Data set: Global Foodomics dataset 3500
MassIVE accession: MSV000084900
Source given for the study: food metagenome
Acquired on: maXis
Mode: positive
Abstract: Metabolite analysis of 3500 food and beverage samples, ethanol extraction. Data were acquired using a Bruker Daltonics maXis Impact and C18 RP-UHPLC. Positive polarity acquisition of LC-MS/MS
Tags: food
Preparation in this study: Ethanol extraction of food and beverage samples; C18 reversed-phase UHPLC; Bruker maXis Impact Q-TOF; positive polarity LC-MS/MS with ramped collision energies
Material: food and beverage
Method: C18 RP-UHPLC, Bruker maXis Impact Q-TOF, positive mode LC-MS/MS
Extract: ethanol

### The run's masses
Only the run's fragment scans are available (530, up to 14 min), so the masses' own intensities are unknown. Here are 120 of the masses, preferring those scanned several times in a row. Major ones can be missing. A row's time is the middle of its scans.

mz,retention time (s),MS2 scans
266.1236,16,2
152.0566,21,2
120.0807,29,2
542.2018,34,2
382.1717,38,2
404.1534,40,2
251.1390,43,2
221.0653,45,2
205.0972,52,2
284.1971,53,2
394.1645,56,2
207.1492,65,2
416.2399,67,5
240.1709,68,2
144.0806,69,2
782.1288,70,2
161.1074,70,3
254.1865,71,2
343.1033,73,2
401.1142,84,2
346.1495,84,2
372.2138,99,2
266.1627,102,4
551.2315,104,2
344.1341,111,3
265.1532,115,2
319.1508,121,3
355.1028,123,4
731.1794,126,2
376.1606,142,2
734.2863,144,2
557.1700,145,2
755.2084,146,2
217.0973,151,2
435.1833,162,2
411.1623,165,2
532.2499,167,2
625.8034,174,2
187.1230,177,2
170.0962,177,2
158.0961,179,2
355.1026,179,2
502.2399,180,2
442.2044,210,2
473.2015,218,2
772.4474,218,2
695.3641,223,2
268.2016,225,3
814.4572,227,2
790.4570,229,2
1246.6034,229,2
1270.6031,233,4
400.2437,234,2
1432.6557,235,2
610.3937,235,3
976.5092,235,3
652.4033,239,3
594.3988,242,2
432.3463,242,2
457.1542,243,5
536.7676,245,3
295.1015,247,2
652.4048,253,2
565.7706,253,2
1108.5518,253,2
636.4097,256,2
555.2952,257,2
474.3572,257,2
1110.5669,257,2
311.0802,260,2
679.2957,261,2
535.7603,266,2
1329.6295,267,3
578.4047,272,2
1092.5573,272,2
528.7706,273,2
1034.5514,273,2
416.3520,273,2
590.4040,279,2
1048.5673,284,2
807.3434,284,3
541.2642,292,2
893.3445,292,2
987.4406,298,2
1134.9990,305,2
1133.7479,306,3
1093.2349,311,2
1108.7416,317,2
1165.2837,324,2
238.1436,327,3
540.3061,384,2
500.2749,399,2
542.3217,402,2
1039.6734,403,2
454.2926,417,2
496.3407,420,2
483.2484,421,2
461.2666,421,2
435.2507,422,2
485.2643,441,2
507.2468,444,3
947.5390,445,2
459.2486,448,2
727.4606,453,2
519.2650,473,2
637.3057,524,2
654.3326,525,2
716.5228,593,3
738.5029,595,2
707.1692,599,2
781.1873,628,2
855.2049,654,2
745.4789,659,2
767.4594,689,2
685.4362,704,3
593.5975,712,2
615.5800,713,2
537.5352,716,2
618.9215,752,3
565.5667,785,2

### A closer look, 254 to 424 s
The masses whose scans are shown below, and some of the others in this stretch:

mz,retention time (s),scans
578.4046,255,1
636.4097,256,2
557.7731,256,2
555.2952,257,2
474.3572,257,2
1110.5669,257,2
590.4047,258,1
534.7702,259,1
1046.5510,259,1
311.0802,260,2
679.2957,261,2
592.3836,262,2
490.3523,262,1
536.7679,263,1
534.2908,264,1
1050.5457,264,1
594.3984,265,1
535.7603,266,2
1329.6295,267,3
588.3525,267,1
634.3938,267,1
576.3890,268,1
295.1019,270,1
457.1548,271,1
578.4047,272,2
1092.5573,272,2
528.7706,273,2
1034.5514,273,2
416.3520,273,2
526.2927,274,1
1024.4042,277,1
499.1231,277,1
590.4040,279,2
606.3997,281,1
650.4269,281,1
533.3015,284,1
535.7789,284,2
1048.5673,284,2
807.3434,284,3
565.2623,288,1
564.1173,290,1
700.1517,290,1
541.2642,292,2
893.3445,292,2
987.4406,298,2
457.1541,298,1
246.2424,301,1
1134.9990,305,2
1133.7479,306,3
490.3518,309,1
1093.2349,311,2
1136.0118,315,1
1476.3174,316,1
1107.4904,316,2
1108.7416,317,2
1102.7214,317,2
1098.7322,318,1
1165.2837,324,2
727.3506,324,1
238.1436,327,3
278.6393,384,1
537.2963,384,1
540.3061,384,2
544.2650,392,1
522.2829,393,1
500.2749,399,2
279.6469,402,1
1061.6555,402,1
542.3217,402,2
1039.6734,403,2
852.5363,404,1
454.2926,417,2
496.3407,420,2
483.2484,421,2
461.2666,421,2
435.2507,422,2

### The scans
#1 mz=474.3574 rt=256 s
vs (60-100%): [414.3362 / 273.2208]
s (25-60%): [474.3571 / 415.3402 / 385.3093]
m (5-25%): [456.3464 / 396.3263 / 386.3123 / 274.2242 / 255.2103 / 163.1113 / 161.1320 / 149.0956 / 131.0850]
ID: Composition C29H48NO4+; not identified further. Likely class: Steroids and steroid derivatives.
Assigned peaks: 474.3571: precursor | 456.3464: C29H46NO3+ (loss of H2O) | 414.3362: C27H44NO2+ (loss of C2H4O2) | 396.3263: C27H42NO+ (loss of C2H6O3) | 385.3093: C26H41O2+ (loss of C3H7NO2) | 273.2208: C19H29O+ | 255.2103: C19H27+ | 163.1113: C11H15O+ | 161.1320: C12H17+ | 149.0956: C10H13O+ | 131.0850: C10H11+

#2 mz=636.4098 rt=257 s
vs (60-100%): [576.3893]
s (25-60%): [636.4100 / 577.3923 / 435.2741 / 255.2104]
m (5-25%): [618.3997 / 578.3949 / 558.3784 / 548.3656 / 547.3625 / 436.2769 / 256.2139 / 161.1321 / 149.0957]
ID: C35H58NO9+; most likely C35H57NO9 as [M+H]+. No structure assigned. Likely class: Steroids and steroid derivatives.
Chance of each structure for C35H57NO9 [M+H]+: CC(=O)OC1CC(C)CNC12OC1CC3C4CCC5CC(OC6OC(CO)C(O)C(O)C6O)CCC5(C)C4CCC3(C)C1C2C (in silico): 0.19 | something else: 0.81
Assigned peaks: 636.4100: precursor | 618.3997: C35H56NO8+ (loss of H2O) | 576.3893: C33H54NO7+ (loss of C2H4O2) | 558.3784: C33H52NO6+ (loss of C2H6O3) | 547.3625: C32H51O7+ (loss of C3H7NO2) | 435.2741: C25H39O6+ | 255.2104: C19H27+ | 161.1321: C12H17+ | 149.0957: C10H13O+

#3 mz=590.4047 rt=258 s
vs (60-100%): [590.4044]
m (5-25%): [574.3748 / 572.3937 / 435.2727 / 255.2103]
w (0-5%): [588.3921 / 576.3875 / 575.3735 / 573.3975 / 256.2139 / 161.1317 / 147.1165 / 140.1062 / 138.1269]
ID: Ion formula probably C34H56NO7+.
Assigned peaks: 590.4044: precursor | 576.3875: C33H54NO7+ (loss of CH2) | 574.3748: C33H52NO7+ (loss of CH4) | 572.3937: C34H54NO6+ (loss of H2O) | 435.2727: C25H39O6+ | 255.2103: C19H27+ | 161.1317: C12H17+ | 147.1165: C11H15+ | 140.1062: C8H14NO+ | 138.1269: C9H16N+

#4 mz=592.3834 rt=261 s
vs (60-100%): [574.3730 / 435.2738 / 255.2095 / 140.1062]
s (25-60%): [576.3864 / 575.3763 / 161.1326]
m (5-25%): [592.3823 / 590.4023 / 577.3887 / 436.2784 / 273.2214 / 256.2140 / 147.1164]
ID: C33H54NO8+; most likely C33H53NO8 as [M+H]+. No structure assigned. Likely class: Steroids and steroid derivatives.
Assigned peaks: 592.3823: precursor | 574.3730: C33H52NO7+ (loss of H2O) | 435.2738: C25H39O6+ | 273.2214: C19H29O+ | 255.2095: C19H27+ | 161.1326: C12H17+ | 147.1164: C11H15+ | 140.1062: C8H14NO+

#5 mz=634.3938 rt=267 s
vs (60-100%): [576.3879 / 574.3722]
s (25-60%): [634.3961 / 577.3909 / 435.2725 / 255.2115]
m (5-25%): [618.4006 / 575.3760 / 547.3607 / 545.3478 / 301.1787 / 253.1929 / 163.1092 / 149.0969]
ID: C35H56NO9+; most likely C35H55NO9 as [M+H]+. No structure assigned.
Chance of each structure for C35H55NO9 [M+H]+: CC(=O)OC1CC(C)CNC12OC1CC3C4CC=C5CC(OC6OC(CO)C(O)C(O)C6O)CCC5(C)C4CCC3(C)C1C2C (in silico): 0.15 | something else: 0.85
Assigned peaks: 634.3961: precursor | 576.3879: C33H54NO7+ (loss of C2H2O2) | 574.3722: C33H52NO7+ (loss of C2H4O2) | 547.3607: C32H51O7+ (loss of C3H5NO2) | 545.3478: C32H49O7+ (loss of C3H7NO2) | 435.2725: C25H39O6+ | 301.1787: C19H25O3+ | 255.2115: C19H27+

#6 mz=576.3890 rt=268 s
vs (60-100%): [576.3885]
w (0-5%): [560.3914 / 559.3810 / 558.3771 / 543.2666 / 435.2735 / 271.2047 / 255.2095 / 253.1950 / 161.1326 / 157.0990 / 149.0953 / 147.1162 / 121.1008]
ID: Composition C33H54NO7+; not identified further. Likely class: Steroids and steroid derivatives.
Assigned peaks: 576.3885: precursor | 558.3771: C33H52NO6+ (loss of H2O) | 435.2735: C25H39O6+ | 271.2047: C19H27O+ | 255.2095: C19H27+ | 253.1950: C19H25+ | 161.1326: C12H17+ | 149.0953: C10H13O+ | 147.1162: C11H15+ | 121.1008: C9H13+

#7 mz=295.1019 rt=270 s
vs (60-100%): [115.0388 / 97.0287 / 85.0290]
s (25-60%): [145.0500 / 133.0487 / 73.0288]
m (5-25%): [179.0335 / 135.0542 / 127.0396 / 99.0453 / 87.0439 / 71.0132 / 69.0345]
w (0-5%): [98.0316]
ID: Composition C11H19O9+; not identified further.
Assigned peaks: 179.0335: C9H7O4+ | 145.0500: C6H9O4+ | 133.0487: C5H9O4+ | 127.0396: C6H7O3+ | 115.0388: C5H7O3+ | 97.0287: C5H5O2+ | 87.0439: C4H7O2+ | 85.0290: C4H5O2+ | 73.0288: C3H5O2+ | 71.0132: C3H3O2+

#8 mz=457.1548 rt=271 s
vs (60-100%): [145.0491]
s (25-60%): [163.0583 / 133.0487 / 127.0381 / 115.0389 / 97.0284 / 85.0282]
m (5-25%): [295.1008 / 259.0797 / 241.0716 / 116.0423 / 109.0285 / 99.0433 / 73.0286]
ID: Composition C17H29O14+; not identified further. Likely class: Organooxygen compounds.
Assigned peaks: 295.1008: C11H19O9+ | 259.0797: C11H15O7+ | 145.0491: C6H9O4+ | 133.0487: C5H9O4+ | 127.0381: C6H7O3+ | 115.0389: C5H7O3+ | 109.0285: C6H5O2+ | 99.0433: C5H7O2+ | 97.0284: C5H5O2+ | 85.0282: C4H5O2+ | 73.0286: C3H5O2+

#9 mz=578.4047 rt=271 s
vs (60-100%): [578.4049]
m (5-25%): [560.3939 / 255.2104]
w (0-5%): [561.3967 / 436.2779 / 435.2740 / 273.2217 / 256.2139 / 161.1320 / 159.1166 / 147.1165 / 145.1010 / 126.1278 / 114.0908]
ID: Composition C33H56NO7+; not identified further. Likely class: Steroids and steroid derivatives.
Assigned peaks: 578.4049: precursor | 560.3939: C33H54NO6+ (loss of H2O) | 435.2740: C25H39O6+ | 273.2217: C19H29O+ | 255.2104: C19H27+ | 161.1320: C12H17+ | 159.1166: C12H15+ | 147.1165: C11H15+ | 145.1010: C11H13+ | 126.1278: C8H16N+ | 114.0908: C6H12NO+

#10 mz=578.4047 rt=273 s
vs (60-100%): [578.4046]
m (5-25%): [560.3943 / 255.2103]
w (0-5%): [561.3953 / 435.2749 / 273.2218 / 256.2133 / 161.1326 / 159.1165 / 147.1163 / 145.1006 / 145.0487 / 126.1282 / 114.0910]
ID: Composition C33H56NO7+; not identified further. Likely class: Steroids and steroid derivatives.
Assigned peaks: 578.4046: precursor | 560.3943: C33H54NO6+ (loss of H2O) | 435.2749: C25H39O6+ | 273.2218: C19H29O+ | 255.2103: C19H27+ | 161.1326: C12H17+ | 159.1165: C12H15+ | 147.1163: C11H15+ | 145.1006: C11H13+ | 145.0487: C6H9O4+ | 126.1282: C8H16N+ | 114.0910: C6H12NO+

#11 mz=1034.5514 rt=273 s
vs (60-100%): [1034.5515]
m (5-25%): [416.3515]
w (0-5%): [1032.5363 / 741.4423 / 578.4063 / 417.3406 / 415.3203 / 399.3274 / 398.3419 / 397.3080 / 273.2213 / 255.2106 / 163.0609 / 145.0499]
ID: [M+H]+ of C50H83NO21: Tomatine, CC1CCC2(NC1)OC1CC3C4CCC5CC(OC6OC(CO)C(OC7OC(CO)C(O)C(OC8OCC(O)C(O)C8O)C7OC7OC(CO)C(O)C(O)C7O)C(O)C6O)CCC5(C)C4CCC3(C)C1C2C, or an isomer much like it.
Chance of each structure for C50H83NO21 [M+H]+: Tomatine, CC1CCC2(NC1)OC1CC3C4CCC5CC(OC6OC(CO)C(OC7OC(CO)C(O)C(OC8OCC(O)C(O)C8O)C7OC7OC(CO)C(O)C(O)C7O)C(O)C6O)CCC5(C)C4CCC3(C)C1C2C: 0.41 | CC1CCC2(NC1)OC1CC3C4CCC5CC(OC6OC(CO)C(OC7OC(CO)C(OC8OCC(O)C(O)C8O)C(O)C7OC7OC(CO)C(O)C(O)C7O)C(O)C6O)CCC5(C)C4CCC3(C)C1C2C: 0.19 | something else: 0.40
Assigned peaks: 1034.5515: precursor | 741.4423: C39H65O13+ | 578.4063: C33H56NO7+ | 416.3515: C27H46NO2+ | 415.3203: C27H43O3+ | 398.3419: C27H44NO+ | 397.3080: C27H41O2+ | 273.2213: C19H29O+ | 255.2106: C19H27+ | 145.0499: C6H9O4+

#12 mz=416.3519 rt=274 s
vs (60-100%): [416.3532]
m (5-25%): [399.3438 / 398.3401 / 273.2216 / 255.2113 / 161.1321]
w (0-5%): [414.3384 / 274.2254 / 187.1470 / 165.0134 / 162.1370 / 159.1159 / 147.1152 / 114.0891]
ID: Composition C27H46NO2+; not identified further. May be an in-source fragment.
Assigned peaks: 416.3532: precursor | 398.3401: C27H44NO+ (loss of H2O) | 273.2216: C19H29O+ | 255.2113: C19H27+ | 187.1470: C14H19+ | 161.1321: C12H17+ | 159.1159: C12H15+

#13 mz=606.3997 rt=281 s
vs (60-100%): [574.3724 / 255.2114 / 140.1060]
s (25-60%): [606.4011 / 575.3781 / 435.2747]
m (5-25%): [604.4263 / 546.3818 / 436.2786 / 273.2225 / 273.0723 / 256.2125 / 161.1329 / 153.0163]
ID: C34H56NO8+; most likely C34H55NO8 as [M+H]+. No structure assigned. Likely class: Steroids and steroid derivatives.
Assigned peaks: 606.4011: precursor | 574.3724: C33H52NO7+ (loss of CH4O) | 435.2747: C25H39O6+ | 255.2114: C19H27+ | 161.1329: C12H17+ | 140.1060: C8H14NO+

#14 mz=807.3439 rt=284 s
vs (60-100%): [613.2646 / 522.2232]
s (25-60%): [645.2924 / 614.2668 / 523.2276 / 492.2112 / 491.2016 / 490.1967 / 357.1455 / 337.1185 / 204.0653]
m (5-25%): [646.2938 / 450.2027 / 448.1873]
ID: C41H51N4O13+; most likely C41H50N4O13 as [M+H]+. No structure assigned. Likely class: Tetrapyrroles and derivatives.
Chance of each structure for C41H50N4O13 [M+H]+: C=CC1=C(C)C(Cc2[nH]c(C3c4[nH]c(Cc5[nH]c(C=O)c(C)c5CCOC5OC(CO)C(O)C(O)C5O)c(C)c4C(=O)C3C(=O)OC)c(CCC(=O)O)c2C)NC1=O: 0.50 | something else: 0.50
Assigned peaks: 645.2924: C35H41N4O8+ | 522.2232: C28H32N3O7+ | 492.2112: C27H30N3O6+ | 491.2016: C24H31N2O9+ | 490.1967: C27H28N3O6+ | 450.2027: C25H28N3O5+ | 357.1455: C19H21N2O5+ | 204.0653: C11H10NO3+

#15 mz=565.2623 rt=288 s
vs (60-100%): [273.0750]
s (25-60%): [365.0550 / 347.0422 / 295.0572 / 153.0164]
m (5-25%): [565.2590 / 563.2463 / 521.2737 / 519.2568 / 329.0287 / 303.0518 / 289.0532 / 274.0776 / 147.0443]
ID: C27H42NaO11+; most likely C27H42O11 as [M+Na]+. No structure assigned. Another ion of the same compound would help confirm this.
Assigned peaks: 565.2590: precursor | 521.2737: C26H42NaO9+ (loss of CO2) | 519.2568: C26H40NaO9+ (loss of CH2O2) | 289.0532: C9H14NaO9+ | 273.0750: C15H13O5+ | 153.0164: C5H6NaO4+ | 147.0443: C9H7O2+

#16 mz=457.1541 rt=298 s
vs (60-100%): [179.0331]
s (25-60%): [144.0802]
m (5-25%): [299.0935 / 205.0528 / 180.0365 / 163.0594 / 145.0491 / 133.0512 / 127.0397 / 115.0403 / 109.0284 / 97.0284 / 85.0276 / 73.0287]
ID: Low-mass fragments fit 144.0802 C10H10N+, 109.0284 C6H5O2+, 97.0284 C5H5O2+, 85.0276 C4H5O2+, 73.0287 C3H5O2+. No formula scored well. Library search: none.

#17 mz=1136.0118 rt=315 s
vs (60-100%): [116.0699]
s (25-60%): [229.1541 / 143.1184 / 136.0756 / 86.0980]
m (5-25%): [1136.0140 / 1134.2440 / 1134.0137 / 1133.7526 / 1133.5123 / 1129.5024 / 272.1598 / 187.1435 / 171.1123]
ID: Low-mass fragments fit 143.1184 C7H15N2O+, 136.0756 C8H10NO+, 116.0699 C5H10NO2+. Possible markers: 136.0756 (tyrosine immonium). No formula scored well. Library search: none.

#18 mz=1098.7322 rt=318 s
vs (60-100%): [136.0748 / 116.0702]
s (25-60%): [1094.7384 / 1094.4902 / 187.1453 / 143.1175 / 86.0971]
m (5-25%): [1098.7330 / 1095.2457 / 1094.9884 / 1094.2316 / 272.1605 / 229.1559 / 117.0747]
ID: Low-mass fragments fit 116.0702 C5H10NO2+. No formula scored well. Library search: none.

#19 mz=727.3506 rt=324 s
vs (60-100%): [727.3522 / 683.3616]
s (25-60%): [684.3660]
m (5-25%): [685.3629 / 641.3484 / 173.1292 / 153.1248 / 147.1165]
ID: Mass differences fit CO2 to 683.3616, C3H2O3 to 641.3484. Low-mass fragments fit 147.1165 C11H15+. No formula scored well. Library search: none.

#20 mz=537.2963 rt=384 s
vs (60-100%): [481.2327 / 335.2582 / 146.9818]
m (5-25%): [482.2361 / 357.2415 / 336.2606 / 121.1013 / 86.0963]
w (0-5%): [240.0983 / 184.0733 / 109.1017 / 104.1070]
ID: Mass differences fit C4H8 to 481.2327. Low-mass fragments fit 121.1013 C9H13+, 86.0963 C5H12N+. No formula scored well. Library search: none.

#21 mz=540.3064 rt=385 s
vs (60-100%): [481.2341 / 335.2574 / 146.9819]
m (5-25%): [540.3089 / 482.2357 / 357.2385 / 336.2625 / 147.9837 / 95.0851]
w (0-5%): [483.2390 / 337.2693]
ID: C26H48NNaO7P+; most likely C26H48NO7P as [M+Na]+. No structure assigned. Likely class: Glycerophospholipids.
Assigned peaks: 540.3089: precursor | 481.2341: C23H39NaO7P+ (loss of C3H9N) | 337.2693: C19H38NaO3+ | 335.2574: C21H35O3+ | 146.9819: C2H5NaO4P+ | 95.0851: C7H11+

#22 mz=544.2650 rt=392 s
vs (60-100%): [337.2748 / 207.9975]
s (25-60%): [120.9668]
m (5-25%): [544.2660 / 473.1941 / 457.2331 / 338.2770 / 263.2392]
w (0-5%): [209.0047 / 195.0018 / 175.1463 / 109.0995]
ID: Probably LPS 18:2, C24H44NO9P, as [M+Na]+.
Assigned peaks: 544.2660: precursor | 337.2748: C21H37O3+ | 207.9975: C3H8NNaO6P+ | 195.0018: C3H9NaO6P+

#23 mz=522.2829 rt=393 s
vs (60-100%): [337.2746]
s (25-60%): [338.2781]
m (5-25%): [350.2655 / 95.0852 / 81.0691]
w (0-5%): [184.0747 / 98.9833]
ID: Appears at about the same time as scan 22, and the two masses fit one molecule, C24H44NO9P, as [M+Na]+ there and [M+H]+ here. So this ion is probably C24H45NO9P+.
Assigned peaks: 337.2746: C21H37O3+ | 184.0747: C12H10NO+ | 98.9833: H4O4P+ | 95.0852: C7H11+ | 81.0691: C6H9+

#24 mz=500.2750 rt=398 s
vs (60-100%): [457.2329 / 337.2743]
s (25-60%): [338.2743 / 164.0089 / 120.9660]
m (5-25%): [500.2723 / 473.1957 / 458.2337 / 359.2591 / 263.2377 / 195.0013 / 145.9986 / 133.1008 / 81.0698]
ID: Lipid LPE 18:2 (C23H44NO7P, [M+Na]+); chains and positions are not fixed.
Assigned peaks: 500.2723: precursor | 457.2329: C21H39NaO7P+ (loss of C2H5N) | 337.2743: C21H37O3+ | 263.2377: C18H31O+ | 164.0089: C2H8NNaO4P+ | 133.1008: C10H13+ | 81.0698: C6H9+

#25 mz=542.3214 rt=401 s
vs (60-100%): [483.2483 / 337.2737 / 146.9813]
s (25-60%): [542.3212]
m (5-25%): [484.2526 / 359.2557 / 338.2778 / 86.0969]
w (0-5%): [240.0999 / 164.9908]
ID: C26H50NNaO7P+; most likely C26H50NO7P as [M+Na]+. No structure assigned. Likely class: Glycerophospholipids.
Assigned peaks: 483.2483: C23H41NaO7P+ (loss of C3H9N) | 359.2557: C21H36NaO3+ | 337.2737: C21H37O3+ | 146.9813: C2H5NaO4P+ | 86.0969: C5H12N+

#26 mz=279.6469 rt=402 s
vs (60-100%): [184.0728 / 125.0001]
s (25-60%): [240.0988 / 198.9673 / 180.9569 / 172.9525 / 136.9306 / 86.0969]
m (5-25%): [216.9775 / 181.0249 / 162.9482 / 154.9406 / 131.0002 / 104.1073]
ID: Reads as inorganic or metal-containing ion. A better scan would help confirm this.

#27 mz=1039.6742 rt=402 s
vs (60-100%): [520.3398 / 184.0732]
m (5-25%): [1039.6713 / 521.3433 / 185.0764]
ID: Elutes with scan 25, and together they fit one molecule, C26H50NO7P, as [M+Na]+ there and [2M+H]+ here. That would make the ion C52H101N2O14P2+.
Assigned peaks: 1039.6713: precursor | 184.0732: C5H15NO4P+

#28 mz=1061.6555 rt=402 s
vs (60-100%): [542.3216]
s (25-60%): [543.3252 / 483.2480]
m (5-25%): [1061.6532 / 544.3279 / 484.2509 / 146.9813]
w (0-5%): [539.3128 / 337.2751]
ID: Elutes with scan 25, and together they fit one molecule, C26H50NO7P, as [M+Na]+ there and [2M+Na]+ here. So this ion is probably C52H100N2NaO14P2+.

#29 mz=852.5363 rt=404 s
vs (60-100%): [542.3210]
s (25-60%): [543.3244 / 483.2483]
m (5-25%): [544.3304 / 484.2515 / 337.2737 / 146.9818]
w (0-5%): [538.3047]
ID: Ion formula probably C44H80NNaO11P+.
Assigned peaks: 337.2737: C21H37O3+ | 146.9818: C2H5NaO4P+

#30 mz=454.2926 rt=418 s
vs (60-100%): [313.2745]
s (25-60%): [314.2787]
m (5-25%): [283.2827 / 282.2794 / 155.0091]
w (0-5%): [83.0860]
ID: Lipid: LPE 16:0 (C21H44NO7P, [M+H]+). Branching and the place of the chain on the backbone are not determined.
Assigned peaks: 313.2745: C19H37O3+ | 282.2794: C18H36NO+ | 83.0860: C6H11+

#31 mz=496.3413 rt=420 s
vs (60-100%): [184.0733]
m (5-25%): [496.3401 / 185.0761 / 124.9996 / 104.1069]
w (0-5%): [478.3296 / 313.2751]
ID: [M+H]+ of LPC 16:0, C24H50NO7P (rule-based lipid annotation). Branching and the place of the chain on the backbone are not determined.
Assigned peaks: 496.3401: precursor | 478.3296: C24H49NO6P+ (loss of H2O) | 184.0733: C5H15NO4P+ | 124.9996: C2H6O4P+ | 104.1069: C5H14NO+

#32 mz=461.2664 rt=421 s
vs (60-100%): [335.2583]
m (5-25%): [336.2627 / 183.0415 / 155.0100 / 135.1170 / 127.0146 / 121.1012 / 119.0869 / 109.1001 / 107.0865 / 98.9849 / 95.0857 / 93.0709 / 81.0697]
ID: C23H42O7P+; most likely C23H41O7P as [M+H]+. No structure assigned. Likely class: Glycerophospholipids.
Chance of each structure for C23H41O7P [M+H]+: CCC=CCC=CCC=CCCCCCCCC(=O)OCC(O)COP(=O)(O)OCC: 0.44 | CCC=CCC=CCC=CCCCCCCCC(=O)OC(CO)COP(=O)(O)OCC (in silico): 0.04 | something else: 0.52
Assigned peaks: 335.2583: C21H35O3+ | 183.0415: C5H12O5P+ | 155.0100: C3H8O5P+ | 135.1170: C10H15+ | 127.0146: C2H8O4P+ | 121.1012: C9H13+ | 109.1001: C8H13+ | 98.9849: H4O4P+ | 95.0857: C7H11+ | 81.0697: C6H9+

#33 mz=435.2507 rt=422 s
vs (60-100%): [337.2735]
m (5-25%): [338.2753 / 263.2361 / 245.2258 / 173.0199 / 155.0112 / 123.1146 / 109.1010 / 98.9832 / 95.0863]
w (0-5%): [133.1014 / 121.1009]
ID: A weak lead: LPA 18:2, C21H39O7P, [M+H]+.
Assigned peaks: 337.2735: C21H37O3+ (loss of H3PO4) | 263.2361: C18H31O+ | 245.2258: C18H29+ | 173.0199: C3H10O6P+ | 155.0112: C3H8O5P+ | 133.1014: C10H13+ | 121.1009: C9H13+ | 109.1010: C8H13+ | 98.9832: H4O4P+ | 95.0863: C7H11+

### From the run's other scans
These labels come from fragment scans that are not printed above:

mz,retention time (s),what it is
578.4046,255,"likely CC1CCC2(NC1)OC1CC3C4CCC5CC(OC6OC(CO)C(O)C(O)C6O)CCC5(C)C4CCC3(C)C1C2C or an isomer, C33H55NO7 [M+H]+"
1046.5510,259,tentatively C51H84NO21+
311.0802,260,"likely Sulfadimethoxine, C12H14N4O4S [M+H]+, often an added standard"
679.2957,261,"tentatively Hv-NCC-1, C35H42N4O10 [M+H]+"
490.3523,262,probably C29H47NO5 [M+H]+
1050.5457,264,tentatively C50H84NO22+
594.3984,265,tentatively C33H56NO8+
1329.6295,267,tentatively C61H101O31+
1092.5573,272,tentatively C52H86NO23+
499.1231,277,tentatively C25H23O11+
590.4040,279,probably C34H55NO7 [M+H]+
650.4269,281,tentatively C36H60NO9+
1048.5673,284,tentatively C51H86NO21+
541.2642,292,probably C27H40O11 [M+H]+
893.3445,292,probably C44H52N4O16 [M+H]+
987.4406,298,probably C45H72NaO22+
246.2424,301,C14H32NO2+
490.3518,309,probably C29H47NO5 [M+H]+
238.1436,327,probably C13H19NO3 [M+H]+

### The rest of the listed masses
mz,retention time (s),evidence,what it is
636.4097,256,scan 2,probably C35H57NO9 [M+H]+
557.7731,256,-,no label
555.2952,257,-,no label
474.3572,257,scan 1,C29H48NO4+
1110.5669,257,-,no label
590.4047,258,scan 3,tentatively C34H56NO7+
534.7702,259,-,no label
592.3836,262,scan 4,probably C33H53NO8 [M+H]+
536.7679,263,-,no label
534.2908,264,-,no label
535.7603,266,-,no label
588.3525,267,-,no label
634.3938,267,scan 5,probably C35H55NO9 [M+H]+
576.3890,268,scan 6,C33H54NO7+
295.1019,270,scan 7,C11H19O9+
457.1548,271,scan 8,C17H29O14+
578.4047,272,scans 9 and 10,C33H56NO7+
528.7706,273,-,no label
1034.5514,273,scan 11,"Tomatine or an isomer, C50H83NO21 [M+H]+"
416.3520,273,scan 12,C27H46NO2+
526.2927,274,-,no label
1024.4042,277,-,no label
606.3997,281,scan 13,probably C34H55NO8 [M+H]+
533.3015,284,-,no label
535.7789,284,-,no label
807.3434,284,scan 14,probably C41H50N4O13 [M+H]+
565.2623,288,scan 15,probably C27H42O11 [M+Na]+
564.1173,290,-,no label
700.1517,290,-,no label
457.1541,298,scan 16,no label
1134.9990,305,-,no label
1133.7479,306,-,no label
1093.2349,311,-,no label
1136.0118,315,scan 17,no label
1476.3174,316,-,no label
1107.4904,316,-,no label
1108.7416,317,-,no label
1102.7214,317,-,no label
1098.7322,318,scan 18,no label
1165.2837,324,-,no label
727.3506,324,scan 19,no label
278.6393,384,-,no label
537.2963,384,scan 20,no label
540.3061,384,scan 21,probably C26H48NO7P [M+Na]+
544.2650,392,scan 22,"likely LPS 18:2, C24H44NO9P [M+Na]+"
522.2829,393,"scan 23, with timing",probably [M+H]+ of the molecule that gives 544.2650 (likely LPS 18:2)
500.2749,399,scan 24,"LPE 18:2, C23H44NO7P [M+Na]+"
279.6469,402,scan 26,probably an inorganic or metal-containing ion
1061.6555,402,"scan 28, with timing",probably [2M+Na]+ of the molecule that gives 542.3217 (C26H50NO7P)
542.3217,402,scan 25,probably C26H50NO7P [M+Na]+
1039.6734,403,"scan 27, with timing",probably [2M+H]+ of the molecule that gives 542.3217 (C26H50NO7P)
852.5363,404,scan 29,tentatively C44H80NNaO11P+
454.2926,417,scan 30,"LPE 16:0, C21H44NO7P [M+H]+"
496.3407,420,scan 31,"LPC 16:0, C24H50NO7P [M+H]+"
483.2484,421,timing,probably [M+Na]+ of the molecule that gives 461.2666 (C23H41O7P)
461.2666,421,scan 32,probably C23H41O7P [M+H]+
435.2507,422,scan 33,"tentatively LPA 18:2, C21H39O7P [M+H]+"

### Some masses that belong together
- At 392 s, 2 masses probably come from one molecule, likely LPS 18:2 (C24H44NO9P): 544.2650 [M+Na]+ and 522.2829 [M+H]+.
- At 402 s, 3 masses probably come from one molecule, C26H50NO7P: 542.3217 [M+Na]+, 1039.6734 [2M+H]+ and 1061.6555 [2M+Na]+.
- At 421 s, 2 masses probably come from one molecule, C23H41O7P: 461.2666 [M+H]+ and 483.2484 [M+Na]+.